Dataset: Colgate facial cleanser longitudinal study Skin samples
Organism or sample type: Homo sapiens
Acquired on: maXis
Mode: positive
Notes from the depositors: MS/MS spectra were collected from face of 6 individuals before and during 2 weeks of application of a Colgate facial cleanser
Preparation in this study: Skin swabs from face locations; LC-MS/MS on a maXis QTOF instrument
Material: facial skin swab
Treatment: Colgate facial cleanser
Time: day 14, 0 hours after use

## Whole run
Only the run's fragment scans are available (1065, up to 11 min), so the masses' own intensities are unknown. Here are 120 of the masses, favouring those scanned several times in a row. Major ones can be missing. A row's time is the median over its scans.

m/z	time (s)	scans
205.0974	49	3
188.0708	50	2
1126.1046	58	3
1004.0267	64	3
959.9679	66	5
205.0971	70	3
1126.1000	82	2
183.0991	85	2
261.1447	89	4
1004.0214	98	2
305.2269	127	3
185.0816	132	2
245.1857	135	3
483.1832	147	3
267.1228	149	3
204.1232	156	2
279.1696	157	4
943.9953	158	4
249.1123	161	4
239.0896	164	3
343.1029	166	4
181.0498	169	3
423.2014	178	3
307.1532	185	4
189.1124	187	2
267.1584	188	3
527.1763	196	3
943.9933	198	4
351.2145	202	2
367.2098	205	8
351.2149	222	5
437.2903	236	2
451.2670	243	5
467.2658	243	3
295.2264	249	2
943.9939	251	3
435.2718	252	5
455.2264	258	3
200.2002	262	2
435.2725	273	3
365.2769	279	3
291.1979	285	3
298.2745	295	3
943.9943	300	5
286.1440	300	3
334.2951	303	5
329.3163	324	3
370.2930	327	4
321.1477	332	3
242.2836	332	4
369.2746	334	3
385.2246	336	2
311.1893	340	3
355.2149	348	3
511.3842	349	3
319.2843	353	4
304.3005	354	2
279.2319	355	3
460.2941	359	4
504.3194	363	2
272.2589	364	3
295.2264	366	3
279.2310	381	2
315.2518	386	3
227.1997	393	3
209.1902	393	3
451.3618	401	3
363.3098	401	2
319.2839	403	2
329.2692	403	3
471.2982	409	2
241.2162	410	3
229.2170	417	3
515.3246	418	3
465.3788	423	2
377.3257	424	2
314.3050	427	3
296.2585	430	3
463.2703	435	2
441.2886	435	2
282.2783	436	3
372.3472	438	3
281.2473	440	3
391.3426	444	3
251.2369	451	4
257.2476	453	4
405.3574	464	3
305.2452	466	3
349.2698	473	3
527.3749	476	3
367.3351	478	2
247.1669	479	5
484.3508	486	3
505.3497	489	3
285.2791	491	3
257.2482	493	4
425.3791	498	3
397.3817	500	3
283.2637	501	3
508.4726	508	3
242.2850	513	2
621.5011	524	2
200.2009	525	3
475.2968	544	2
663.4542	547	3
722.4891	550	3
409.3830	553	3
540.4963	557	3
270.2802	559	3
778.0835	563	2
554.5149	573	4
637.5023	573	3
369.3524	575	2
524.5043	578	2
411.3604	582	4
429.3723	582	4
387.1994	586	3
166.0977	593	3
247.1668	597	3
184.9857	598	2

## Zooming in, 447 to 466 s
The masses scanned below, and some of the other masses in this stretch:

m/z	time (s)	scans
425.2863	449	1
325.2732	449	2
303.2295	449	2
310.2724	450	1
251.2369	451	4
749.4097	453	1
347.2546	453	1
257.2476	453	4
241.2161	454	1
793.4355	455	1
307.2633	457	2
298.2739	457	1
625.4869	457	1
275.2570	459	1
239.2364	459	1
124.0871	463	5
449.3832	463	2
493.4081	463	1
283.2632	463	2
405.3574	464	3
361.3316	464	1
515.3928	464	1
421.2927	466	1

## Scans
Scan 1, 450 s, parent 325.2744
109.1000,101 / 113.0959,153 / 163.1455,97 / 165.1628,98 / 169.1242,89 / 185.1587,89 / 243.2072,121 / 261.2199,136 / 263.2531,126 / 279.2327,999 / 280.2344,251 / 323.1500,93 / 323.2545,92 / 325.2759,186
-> C20H37O3+; most likely C20H36O3 as [M+H]+. No structure assigned.
Fragment ions:
- 109.1000 C8H13+
- 113.0959 C7H13O+
- 165.1628 C12H21+
- 261.2199 C18H29O+
- 279.2327 C18H31O2+ (C2H6O lost)
- 325.2759 precursor

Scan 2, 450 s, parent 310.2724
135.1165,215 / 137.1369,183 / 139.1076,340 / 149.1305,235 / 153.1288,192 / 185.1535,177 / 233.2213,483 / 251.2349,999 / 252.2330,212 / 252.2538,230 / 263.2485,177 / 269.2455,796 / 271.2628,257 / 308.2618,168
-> Best ion formula, uncertain: C19H36NO2+.

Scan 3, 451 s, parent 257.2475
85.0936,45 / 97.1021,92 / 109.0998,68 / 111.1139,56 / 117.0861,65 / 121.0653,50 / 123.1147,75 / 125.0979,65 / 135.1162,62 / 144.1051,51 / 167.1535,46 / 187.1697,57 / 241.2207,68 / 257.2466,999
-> Ion formula C16H33O2+; adduct and structure open.

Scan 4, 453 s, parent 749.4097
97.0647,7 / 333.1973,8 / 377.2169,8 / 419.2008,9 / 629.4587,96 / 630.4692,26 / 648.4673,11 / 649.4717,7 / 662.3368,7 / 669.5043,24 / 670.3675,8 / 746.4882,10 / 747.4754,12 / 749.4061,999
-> No confident match or formula.

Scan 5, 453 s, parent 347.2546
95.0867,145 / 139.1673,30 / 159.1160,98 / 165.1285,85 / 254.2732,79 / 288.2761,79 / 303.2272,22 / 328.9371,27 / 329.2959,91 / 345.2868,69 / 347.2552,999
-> Appears at about the same time as scan 1, and the two masses fit one molecule, C20H36O3, as [M+H]+ there and [M+Na]+ here. The ion is then C20H36NaO3+.

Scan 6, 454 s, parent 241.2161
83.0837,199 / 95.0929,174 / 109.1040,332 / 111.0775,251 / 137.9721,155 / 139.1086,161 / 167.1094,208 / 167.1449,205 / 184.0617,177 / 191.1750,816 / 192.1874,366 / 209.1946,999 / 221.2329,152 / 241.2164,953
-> C15H29O2+; most likely C15H28O2 as [M+H]+. No structure assigned. Some main peaks are unassigned, so the spectrum may be mixed.

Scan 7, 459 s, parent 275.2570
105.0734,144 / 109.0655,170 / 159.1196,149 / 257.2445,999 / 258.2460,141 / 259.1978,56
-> Best ion formula, uncertain: C16H35O3+. This scan alone may not settle the call.

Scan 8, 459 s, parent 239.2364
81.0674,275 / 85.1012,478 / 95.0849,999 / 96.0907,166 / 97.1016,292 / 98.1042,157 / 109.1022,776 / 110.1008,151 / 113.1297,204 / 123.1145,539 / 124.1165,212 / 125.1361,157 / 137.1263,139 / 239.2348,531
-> C16H31O+; most likely C16H32O2 as [M+H-H2O]+. No structure assigned. Likely class: Fatty Acyls. This scan alone may not settle the call.
Fragment ions:
- 85.1012 C6H13+
- 95.0849 C7H11+
- 97.1016 C7H13+
- 109.1022 C8H13+
- 239.2348 precursor
Possible structures for C16H32O2 [M+H-H2O]+ (probability):
- 42% Palmitic acid, CCCCCCCCCCCCCCCC(=O)O
- 3% 2,3-dimethyltetradecanoic acid, CCCCCCCCCCCC(C)C(C)C(=O)O
- 55% something else

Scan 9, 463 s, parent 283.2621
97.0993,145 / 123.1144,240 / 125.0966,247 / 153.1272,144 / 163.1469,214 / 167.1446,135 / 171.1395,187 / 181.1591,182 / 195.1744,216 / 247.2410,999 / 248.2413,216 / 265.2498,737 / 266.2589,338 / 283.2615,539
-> Tentatively the lipid FA 18:1 (C18H34O2, [M+H]+). This scan alone may not settle the call.
Fragment ions:
- 125.0966 C8H13O+
- 153.1272 C10H17O+
- 181.1591 C12H21O+
- 195.1744 C13H23O+ (C5H12O lost)
- 247.2410 C18H31+ (2 H2O lost)
- 283.2615 precursor

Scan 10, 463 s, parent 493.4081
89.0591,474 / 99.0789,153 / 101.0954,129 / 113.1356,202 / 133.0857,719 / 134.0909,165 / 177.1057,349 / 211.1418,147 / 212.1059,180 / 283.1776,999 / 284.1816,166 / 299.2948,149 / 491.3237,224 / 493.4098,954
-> Best ion formula, uncertain: C27H57O7+.

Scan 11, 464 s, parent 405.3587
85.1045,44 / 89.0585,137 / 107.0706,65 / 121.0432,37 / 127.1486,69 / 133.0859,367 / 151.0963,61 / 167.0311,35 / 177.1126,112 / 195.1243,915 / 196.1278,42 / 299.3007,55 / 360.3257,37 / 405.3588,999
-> Ion formula C23H49O5+; adduct and structure open. This scan alone may not settle the call.

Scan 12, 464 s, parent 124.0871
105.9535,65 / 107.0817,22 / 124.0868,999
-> Best ion formula, uncertain: C6H10N3+.

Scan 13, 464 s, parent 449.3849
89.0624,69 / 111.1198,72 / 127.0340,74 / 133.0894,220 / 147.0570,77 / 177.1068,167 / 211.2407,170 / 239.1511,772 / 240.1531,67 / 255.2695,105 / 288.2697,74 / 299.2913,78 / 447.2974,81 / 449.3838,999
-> Ion formula C25H53O6+; adduct and structure open. This scan alone may not settle the call.

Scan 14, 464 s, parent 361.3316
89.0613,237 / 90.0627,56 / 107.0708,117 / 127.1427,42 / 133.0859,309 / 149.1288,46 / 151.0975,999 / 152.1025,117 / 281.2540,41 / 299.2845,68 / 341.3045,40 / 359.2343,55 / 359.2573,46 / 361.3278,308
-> [M+H]+ of C21H44O4; a weak lead is 2-[2-(2-pentadecoxyethoxy)ethoxy]ethanol, CCCCCCCCCCCCCCCOCCOCCOCCO or something close to it. This scan alone may not settle the call.
Fragment ions:
- 107.0708 C4H11O3+
- 151.0975 C6H15O4+
- 361.3278 precursor

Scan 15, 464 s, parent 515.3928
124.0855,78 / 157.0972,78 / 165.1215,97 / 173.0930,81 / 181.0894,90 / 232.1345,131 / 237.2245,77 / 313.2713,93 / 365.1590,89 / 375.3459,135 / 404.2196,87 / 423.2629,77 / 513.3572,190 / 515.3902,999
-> Best ion formula, uncertain: C27H56NaO7+. This ion alone may not settle the call.

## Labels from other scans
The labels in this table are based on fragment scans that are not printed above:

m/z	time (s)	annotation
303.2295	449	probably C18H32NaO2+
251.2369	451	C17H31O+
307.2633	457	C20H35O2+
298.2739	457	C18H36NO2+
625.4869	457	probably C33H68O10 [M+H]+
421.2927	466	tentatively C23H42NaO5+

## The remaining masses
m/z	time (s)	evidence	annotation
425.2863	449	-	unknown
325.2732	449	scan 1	probably C20H36O3 [M+H]+
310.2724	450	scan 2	tentatively C19H36NO2+
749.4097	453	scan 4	unknown
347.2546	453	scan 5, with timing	probably [M+Na]+ of the molecule that gives 325.2732 (C20H36O3)
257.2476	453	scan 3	probably C16H33O2+
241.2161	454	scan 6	probably C15H28O2 [M+H]+ (the spectrum may be mixed)
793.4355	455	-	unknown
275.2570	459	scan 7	tentatively C16H35O3+
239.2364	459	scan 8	probably C16H32O2 [M+H-H2O]+
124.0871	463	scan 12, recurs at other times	tentatively C6H10N3+ (perhaps background, or a peak's tail)
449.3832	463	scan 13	probably C25H53O6+
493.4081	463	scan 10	tentatively C27H57O7+
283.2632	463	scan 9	tentatively FA 18:1, C18H34O2 [M+H]+
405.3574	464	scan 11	probably C23H49O5+
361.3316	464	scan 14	tentatively 2-[2-(2-pentadecoxyethoxy)ethoxy]ethanol or an isomer, C21H44O4 [M+H]+, usually a lab contaminant
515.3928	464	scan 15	tentatively C27H56NaO7+

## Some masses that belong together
- At 449 s, 2 masses probably come from one molecule, C20H36O3: 325.2732 [M+H]+ and 347.2546 [M+Na]+.